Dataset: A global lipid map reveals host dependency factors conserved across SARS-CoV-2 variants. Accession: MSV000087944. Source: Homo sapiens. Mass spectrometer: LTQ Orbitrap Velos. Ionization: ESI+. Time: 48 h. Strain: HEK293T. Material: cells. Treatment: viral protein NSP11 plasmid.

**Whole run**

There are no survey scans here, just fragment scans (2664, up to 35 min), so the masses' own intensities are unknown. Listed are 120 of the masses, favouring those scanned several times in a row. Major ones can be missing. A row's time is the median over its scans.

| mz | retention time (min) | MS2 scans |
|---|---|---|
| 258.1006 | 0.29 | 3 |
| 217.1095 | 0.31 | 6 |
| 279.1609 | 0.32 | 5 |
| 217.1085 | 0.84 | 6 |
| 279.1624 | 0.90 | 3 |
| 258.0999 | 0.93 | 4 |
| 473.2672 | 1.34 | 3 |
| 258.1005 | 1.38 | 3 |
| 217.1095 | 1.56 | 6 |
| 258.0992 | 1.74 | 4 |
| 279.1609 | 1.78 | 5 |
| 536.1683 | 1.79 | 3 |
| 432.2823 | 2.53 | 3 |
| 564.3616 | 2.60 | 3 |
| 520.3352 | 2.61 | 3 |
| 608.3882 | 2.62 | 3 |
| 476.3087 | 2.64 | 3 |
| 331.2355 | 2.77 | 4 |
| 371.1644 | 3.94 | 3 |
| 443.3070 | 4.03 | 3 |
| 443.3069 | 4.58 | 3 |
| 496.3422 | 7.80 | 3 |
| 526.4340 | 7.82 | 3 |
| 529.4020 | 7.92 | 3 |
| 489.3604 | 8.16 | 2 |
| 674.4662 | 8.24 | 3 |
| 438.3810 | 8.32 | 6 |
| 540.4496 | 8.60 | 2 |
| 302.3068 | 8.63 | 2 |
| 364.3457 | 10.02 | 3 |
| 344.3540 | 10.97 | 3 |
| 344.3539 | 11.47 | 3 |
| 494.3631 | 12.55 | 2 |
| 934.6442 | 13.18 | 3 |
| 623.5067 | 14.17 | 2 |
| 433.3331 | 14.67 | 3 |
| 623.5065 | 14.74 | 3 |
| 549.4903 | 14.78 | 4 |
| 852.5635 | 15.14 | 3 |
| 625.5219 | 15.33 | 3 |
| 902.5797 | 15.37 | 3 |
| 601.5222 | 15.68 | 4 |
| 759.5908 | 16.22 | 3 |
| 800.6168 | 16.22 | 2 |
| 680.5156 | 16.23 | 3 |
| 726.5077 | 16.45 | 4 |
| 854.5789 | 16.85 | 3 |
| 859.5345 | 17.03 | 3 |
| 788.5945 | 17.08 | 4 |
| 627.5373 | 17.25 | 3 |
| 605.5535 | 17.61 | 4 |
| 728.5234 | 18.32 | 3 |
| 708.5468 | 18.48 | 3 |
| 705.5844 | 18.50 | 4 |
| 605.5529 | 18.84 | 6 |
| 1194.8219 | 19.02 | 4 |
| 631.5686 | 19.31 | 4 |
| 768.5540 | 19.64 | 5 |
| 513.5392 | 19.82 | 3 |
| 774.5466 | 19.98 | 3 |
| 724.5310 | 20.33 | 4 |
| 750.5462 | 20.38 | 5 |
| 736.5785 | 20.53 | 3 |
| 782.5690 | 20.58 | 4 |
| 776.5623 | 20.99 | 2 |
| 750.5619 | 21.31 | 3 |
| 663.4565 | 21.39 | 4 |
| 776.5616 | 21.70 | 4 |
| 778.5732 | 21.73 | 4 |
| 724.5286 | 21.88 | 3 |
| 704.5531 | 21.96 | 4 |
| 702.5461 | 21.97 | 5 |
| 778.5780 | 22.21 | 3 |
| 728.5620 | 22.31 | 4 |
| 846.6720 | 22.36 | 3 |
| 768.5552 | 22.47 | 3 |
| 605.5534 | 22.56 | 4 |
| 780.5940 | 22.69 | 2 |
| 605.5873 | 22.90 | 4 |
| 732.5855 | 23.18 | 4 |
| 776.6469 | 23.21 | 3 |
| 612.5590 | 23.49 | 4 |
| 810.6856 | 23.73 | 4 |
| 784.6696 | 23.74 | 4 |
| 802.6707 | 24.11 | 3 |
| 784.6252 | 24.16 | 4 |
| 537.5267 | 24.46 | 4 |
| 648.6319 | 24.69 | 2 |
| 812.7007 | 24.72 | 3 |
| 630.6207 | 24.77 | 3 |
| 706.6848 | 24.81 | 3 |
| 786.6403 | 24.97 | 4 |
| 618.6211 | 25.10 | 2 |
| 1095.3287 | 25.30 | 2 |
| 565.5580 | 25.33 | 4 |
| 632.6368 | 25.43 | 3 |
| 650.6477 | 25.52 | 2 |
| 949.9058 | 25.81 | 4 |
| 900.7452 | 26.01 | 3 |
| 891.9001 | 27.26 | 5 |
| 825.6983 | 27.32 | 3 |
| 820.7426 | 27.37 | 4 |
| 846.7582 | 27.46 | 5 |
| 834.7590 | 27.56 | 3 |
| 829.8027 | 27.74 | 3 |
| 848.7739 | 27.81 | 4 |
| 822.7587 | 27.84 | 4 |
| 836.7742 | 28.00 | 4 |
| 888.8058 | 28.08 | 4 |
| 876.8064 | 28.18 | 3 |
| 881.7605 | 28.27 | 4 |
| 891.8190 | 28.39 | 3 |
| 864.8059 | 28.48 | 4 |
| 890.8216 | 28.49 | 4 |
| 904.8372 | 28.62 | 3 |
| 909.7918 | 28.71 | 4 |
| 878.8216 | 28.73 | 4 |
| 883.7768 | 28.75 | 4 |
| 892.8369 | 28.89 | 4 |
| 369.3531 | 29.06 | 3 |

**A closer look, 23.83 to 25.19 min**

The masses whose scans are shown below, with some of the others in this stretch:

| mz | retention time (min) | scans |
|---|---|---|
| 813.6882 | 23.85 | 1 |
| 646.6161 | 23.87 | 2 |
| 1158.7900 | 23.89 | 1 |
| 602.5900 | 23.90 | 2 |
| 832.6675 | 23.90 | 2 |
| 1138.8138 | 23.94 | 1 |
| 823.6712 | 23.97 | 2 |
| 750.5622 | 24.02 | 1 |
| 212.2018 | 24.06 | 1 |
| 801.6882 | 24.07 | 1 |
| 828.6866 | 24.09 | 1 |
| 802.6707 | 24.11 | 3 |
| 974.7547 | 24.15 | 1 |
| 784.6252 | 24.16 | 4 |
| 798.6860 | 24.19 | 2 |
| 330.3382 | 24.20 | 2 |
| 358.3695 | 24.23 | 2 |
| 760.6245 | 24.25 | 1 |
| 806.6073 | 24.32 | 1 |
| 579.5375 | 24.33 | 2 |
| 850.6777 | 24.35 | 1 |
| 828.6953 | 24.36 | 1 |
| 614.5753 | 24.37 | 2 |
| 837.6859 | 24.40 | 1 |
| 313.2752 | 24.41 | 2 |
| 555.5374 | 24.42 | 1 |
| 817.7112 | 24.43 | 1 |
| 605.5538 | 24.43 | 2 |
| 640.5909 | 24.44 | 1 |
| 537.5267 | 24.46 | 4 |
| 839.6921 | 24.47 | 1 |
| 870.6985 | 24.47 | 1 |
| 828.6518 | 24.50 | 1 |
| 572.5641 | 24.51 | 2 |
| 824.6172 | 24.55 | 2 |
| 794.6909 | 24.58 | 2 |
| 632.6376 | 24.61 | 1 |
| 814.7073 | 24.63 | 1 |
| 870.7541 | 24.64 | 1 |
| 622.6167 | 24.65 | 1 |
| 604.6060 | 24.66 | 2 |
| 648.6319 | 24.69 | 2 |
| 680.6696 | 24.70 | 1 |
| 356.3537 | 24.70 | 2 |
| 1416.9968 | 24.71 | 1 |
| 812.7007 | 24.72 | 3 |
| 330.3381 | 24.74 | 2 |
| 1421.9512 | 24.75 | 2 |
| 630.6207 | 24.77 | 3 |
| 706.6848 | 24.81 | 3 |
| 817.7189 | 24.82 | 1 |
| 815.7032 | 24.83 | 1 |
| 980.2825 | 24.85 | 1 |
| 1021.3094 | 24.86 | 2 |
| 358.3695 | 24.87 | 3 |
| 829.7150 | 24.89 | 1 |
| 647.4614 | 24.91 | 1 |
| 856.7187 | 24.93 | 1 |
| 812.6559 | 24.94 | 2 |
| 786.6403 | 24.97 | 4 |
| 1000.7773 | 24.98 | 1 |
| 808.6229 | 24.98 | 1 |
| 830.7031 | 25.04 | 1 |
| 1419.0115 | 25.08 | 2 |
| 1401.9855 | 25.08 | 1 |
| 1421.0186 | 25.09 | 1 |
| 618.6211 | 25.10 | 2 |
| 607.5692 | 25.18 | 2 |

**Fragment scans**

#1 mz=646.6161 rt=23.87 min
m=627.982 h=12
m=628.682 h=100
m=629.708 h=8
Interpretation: Ion formula C42H80NO3+; adduct and structure open. This scan alone may not settle the call. Some main peaks are unassigned, so the spectrum may be mixed.

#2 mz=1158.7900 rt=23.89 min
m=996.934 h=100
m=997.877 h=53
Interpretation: Best ion formula, uncertain: C60H113NNaO18+. Another ion of the same compound would help confirm this.

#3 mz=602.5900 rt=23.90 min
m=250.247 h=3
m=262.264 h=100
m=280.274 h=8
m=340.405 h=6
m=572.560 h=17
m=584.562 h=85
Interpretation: Best ion formula, uncertain: C40H76NO2+. This scan alone may not settle the call. Some main peaks are unassigned, so the spectrum may be mixed.

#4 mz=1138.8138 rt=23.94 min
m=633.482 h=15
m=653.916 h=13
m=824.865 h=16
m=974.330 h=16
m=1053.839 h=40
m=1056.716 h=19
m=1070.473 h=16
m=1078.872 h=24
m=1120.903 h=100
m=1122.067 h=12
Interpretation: Best ion formula, uncertain: C60H114NO18+. What was isolated is the M+2 isotope of that ion.

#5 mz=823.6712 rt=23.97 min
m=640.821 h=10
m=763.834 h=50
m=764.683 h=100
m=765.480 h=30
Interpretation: Ion formula C46H93N2NaO6P+; adduct and structure open. This scan alone may not settle the call.

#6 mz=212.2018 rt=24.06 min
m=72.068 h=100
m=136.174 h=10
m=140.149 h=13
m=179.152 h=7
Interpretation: Best ion formula, uncertain: C13H26NO+. Some main peaks are unassigned, so the spectrum may be mixed.

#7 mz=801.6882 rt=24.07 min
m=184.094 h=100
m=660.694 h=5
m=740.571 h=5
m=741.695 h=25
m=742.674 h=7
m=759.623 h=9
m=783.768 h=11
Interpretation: Best ion formula, uncertain: C46H94N2O6P+. This scan alone may not settle the call.

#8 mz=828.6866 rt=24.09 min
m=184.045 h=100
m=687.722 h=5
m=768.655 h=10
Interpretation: Best ion formula, uncertain: C48H95NO7P+. This scan alone may not settle the call.

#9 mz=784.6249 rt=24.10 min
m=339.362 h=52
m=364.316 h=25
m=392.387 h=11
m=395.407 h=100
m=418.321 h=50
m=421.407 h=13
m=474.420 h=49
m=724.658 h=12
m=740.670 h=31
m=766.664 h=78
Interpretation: Best ion formula, uncertain: C45H87NO7P+. Some main peaks are unassigned, so the spectrum may be mixed.

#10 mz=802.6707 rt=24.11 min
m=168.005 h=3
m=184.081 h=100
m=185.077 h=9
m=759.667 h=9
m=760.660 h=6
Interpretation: Ion formula C46H93NO7P+; adduct and structure open. This scan alone may not settle the call.

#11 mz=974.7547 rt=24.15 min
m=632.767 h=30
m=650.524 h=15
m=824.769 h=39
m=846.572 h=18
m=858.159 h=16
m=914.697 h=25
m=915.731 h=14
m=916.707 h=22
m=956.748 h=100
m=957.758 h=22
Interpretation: Best ion formula, uncertain: C54H104NO13+.

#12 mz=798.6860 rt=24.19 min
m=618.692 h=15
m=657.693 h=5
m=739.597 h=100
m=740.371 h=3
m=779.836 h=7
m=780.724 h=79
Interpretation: Best ion formula, uncertain: C47H92NO8+. This scan alone may not settle the call.

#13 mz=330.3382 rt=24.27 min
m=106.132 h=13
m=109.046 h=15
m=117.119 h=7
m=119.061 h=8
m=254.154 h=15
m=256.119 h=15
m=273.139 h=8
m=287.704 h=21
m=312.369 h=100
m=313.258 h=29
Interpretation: Best ion formula, uncertain: C20H44NO2+. Some main peaks are unassigned, so the spectrum may be mixed.

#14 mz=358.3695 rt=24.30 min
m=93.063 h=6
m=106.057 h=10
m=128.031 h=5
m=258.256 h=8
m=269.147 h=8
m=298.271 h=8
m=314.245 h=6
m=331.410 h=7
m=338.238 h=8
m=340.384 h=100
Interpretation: Best ion formula, uncertain: C22H48NO2+. Some main peaks are unassigned, so the spectrum may be mixed.

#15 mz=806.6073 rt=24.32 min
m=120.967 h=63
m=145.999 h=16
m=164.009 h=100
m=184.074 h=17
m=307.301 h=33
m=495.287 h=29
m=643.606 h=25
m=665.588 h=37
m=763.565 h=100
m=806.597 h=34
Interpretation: Best ion formula, uncertain: C45H86NNaO7P+.
Fragment ions: 145.999 = C2H6NNaO3P+; 164.009 = C2H8NNaO4P+; 307.301 = C21H39O+; 495.287 = C25H45NaO6P+; 643.606 = C43H79O3+; 763.565 = C43H81NaO7P+ loss of C2H5N

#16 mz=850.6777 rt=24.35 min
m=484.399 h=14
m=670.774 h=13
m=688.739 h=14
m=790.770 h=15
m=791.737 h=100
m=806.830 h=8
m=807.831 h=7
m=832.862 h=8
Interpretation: Best ion formula, uncertain: C48H93NNaO9+. Another ion of the same compound would help confirm this.

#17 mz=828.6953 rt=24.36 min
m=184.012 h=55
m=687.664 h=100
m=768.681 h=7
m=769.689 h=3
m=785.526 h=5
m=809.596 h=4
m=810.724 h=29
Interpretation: Best ion formula, uncertain: C48H94NO9+. This scan alone may not settle the call.

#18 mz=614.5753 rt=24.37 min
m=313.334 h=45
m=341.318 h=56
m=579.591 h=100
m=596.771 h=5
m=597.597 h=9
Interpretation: Best ion formula, uncertain: C37H76NO5+. This scan alone may not settle the call. Some main peaks are unassigned, so the spectrum may be mixed.

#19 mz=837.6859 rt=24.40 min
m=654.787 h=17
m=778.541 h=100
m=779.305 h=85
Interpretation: Best ion formula, uncertain: C47H95N2NaO6P+. This scan alone may not settle the call. Some main peaks are unassigned, so the spectrum may be mixed.

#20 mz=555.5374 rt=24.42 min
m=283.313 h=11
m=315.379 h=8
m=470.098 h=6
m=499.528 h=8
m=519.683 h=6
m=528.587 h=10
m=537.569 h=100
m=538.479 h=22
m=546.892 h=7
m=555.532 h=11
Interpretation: Best ion formula, uncertain: C35H71O4+. Another ion of the same compound would help confirm this. Some main peaks are unassigned, so the spectrum may be mixed.

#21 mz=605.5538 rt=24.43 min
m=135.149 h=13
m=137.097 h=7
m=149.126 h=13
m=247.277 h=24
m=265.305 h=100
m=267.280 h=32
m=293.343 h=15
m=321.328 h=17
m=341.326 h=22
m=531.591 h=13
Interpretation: Best ion formula, uncertain: C39H73O4+. This scan alone may not settle the call. Some main peaks are unassigned, so the spectrum may be mixed.

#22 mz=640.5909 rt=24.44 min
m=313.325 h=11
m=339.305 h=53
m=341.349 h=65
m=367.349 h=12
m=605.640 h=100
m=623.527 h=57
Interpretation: Best ion formula, uncertain: C39H78NO5+. Some main peaks are unassigned, so the spectrum may be mixed.

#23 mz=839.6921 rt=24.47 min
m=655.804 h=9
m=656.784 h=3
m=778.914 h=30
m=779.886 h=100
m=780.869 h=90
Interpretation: Best ion formula, uncertain: C47H95N2NaO6P+. What was isolated is the M+2 isotope of that ion.

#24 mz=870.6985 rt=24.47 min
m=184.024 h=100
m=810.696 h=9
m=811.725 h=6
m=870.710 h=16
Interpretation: Best ion formula, uncertain: C50H97NO8P+. This scan alone may not settle the call.

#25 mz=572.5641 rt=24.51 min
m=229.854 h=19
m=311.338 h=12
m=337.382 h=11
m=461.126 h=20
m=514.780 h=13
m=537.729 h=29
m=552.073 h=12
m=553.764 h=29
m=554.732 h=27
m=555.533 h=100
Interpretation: Best ion formula, uncertain: C35H74NO4+.

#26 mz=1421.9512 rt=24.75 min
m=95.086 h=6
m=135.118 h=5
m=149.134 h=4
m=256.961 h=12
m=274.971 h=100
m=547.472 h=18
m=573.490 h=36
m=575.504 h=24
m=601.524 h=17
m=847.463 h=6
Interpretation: Tentatively the lipid CL 68:5 (C77H140O17P2, [M+Na]+). Another ion of the same compound would help confirm this.
Fragment ions: 95.086 = C7H11+; 135.118 = C10H15+; 256.961 = C3H8NaO8P2+; 274.971 = C3H10NaO9P2+

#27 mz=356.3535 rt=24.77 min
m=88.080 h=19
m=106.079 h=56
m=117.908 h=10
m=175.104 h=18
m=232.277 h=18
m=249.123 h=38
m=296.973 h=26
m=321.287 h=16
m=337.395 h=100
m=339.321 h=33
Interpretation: Best ion formula, uncertain: C22H46NO2+.

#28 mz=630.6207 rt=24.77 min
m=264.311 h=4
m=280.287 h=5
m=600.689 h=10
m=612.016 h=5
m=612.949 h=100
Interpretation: Ion formula C42H80NO2+; adduct and structure open. This scan alone may not settle the call. Some main peaks are unassigned, so the spectrum may be mixed.

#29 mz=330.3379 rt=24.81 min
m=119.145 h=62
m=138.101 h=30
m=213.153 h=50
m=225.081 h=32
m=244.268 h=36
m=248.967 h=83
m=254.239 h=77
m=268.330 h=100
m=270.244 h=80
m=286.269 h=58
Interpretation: Best ion formula, uncertain: C20H44NO2+. Some main peaks are unassigned, so the spectrum may be mixed.

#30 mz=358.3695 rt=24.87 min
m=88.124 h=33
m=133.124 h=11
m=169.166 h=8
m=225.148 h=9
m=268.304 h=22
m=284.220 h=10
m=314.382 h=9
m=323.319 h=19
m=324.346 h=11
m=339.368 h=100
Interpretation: Best ion formula, uncertain: C22H48NO2+.

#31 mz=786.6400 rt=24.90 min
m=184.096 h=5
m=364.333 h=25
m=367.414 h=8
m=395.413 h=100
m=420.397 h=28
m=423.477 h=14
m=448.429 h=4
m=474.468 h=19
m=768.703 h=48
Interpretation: Best ion formula, uncertain: C45H89NO7P+. This scan alone may not settle the call.
Fragment ions: 474.468 = C32H60NO+

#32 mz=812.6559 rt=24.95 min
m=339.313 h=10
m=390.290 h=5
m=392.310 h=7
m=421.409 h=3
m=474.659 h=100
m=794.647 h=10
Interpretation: Best ion formula, uncertain: C47H91NO7P+.

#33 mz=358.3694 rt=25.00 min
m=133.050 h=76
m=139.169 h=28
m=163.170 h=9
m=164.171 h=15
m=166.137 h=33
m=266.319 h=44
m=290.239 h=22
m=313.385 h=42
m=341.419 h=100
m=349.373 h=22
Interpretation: Best ion formula, uncertain: C22H48NO2+.

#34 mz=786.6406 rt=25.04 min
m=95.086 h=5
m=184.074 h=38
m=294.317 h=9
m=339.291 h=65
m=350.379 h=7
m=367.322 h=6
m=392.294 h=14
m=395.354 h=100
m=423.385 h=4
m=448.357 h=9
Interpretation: Tentatively the lipid PE O-40:2 (C45H88NO7P, [M+H]+).
Fragment ions: 95.086 = C7H11+; 184.074 = C5H15NO4P+; 294.317 = C20H40N+; 339.291 = C21H39O3+; 350.379 = C24H48N+; 367.322 = C23H43O3+; 392.294 = C20H43NO4P+; 395.354 = C25H47O3+; 423.385 = C27H51O3+; 448.357 = C24H51NO4P+

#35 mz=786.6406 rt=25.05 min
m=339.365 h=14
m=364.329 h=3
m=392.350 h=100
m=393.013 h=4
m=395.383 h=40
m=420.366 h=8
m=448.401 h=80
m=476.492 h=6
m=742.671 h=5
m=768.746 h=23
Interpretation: Ion formula C45H89NO7P+; adduct and structure open. This scan alone may not settle the call.

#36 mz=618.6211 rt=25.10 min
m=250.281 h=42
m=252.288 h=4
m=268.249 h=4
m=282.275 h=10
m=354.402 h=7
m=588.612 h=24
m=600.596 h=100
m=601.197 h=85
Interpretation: Best ion formula, uncertain: C41H80NO2+. This scan alone may not settle the call. Some main peaks are unassigned, so the spectrum may be mixed.

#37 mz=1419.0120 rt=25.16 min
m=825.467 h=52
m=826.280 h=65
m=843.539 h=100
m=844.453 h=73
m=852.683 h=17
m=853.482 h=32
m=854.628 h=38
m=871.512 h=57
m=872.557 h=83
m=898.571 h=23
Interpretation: Best ion formula, uncertain: C77H146NO17P2+. Some main peaks are unassigned, so the spectrum may be mixed.

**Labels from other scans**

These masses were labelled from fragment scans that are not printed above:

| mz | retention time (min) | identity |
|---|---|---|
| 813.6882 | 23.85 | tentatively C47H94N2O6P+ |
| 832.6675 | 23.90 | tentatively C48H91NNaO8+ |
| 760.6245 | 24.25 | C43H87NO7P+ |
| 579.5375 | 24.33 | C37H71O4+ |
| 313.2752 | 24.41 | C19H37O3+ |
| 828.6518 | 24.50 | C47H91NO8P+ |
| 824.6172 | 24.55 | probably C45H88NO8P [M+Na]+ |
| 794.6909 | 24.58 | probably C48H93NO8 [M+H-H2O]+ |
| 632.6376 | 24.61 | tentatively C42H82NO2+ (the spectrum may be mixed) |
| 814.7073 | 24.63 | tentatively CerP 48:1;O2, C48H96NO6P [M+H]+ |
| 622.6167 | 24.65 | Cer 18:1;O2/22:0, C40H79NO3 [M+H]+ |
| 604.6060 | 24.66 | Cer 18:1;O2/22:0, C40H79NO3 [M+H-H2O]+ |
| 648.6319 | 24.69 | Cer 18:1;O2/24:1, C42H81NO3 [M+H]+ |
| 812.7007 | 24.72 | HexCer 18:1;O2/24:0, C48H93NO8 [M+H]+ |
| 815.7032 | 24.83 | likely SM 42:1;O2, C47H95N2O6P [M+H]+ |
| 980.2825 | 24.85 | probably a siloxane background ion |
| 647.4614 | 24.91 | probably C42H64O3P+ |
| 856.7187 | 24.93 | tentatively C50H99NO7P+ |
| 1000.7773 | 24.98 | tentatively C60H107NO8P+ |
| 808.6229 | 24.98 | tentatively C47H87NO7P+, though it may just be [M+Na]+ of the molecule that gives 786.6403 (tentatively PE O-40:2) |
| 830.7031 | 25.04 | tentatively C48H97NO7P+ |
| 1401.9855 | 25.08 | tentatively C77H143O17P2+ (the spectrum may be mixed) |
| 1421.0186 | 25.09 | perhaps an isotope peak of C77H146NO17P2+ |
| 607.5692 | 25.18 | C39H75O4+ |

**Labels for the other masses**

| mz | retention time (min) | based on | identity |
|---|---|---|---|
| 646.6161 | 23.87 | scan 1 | probably C42H80NO3+ (the spectrum may be mixed) |
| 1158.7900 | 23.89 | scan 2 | tentatively C60H113NNaO18+ |
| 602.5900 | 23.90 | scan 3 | tentatively C40H76NO2+ (the spectrum may be mixed) |
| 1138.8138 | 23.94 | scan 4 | perhaps an isotope peak of C60H114NO18+ |
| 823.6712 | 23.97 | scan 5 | probably C46H93N2NaO6P+ |
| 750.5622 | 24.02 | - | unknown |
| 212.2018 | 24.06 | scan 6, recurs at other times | tentatively C13H26NO+ (the spectrum may be mixed) (perhaps background, or a peak's tail) |
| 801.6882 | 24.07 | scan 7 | tentatively C46H94N2O6P+ |
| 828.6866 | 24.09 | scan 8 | tentatively C48H95NO7P+ |
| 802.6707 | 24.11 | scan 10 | probably C46H93NO7P+ |
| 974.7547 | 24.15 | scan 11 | tentatively C54H104NO13+ |
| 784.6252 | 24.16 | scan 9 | tentatively C45H87NO7P+ (the spectrum may be mixed) |
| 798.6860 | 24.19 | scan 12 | tentatively C47H92NO8+ |
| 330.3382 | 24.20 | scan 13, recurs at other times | tentatively C20H44NO2+ (the spectrum may be mixed) (perhaps background, or a peak's tail) |
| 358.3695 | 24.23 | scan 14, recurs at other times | tentatively C22H48NO2+ (the spectrum may be mixed) (perhaps background, or a peak's tail) |
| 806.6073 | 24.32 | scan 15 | tentatively C45H86NNaO7P+ |
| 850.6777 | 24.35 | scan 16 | tentatively C48H93NNaO9+ |
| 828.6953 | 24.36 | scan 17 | tentatively C48H94NO9+ |
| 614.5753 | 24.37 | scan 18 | tentatively C37H76NO5+ (the spectrum may be mixed) |
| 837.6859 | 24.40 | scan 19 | tentatively C47H95N2NaO6P+ (the spectrum may be mixed) |
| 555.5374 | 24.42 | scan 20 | tentatively C35H71O4+ (the spectrum may be mixed) |
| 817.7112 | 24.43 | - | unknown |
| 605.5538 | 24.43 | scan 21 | tentatively C39H73O4+ (the spectrum may be mixed) |
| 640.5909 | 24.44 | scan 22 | tentatively C39H78NO5+ (the spectrum may be mixed) |
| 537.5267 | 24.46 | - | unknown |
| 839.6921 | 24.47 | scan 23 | perhaps an isotope peak of C47H95N2NaO6P+ |
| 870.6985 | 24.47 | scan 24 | tentatively C50H97NO8P+ |
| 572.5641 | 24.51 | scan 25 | tentatively C35H74NO4+ |
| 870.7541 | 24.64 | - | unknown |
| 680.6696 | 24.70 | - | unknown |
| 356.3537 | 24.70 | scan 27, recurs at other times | tentatively C22H46NO2+ (perhaps background, or a peak's tail) |
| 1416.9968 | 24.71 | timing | probably [M+NH4]+ of the molecule that gives 1421.9512 (tentatively CL 68:5) |
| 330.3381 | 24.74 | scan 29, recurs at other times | tentatively C20H44NO2+ (the spectrum may be mixed) (perhaps background, or a peak's tail) |
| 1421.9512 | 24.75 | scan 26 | tentatively CL 68:5, C77H140O17P2 [M+Na]+ |
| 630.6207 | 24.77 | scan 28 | probably C42H80NO2+ (the spectrum may be mixed) |
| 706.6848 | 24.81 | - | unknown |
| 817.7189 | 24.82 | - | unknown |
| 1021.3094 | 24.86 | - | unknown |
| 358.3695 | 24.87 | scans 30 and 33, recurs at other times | tentatively C22H48NO2+ (perhaps background, or a peak's tail) |
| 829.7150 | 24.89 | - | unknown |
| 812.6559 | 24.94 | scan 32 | tentatively C47H91NO7P+ |
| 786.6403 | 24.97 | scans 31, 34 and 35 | tentatively PE O-40:2, C45H88NO7P [M+H]+ |
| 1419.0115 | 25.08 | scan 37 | tentatively C77H146NO17P2+ (the spectrum may be mixed) |
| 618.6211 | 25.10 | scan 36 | tentatively C41H80NO2+ (the spectrum may be mixed) |

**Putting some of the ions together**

- At 24.75 min, 2 masses probably come from one molecule, tentatively CL 68:5 (C77H140O17P2): 1421.9512 [M+Na]+ and 1416.9968 [M+NH4]+.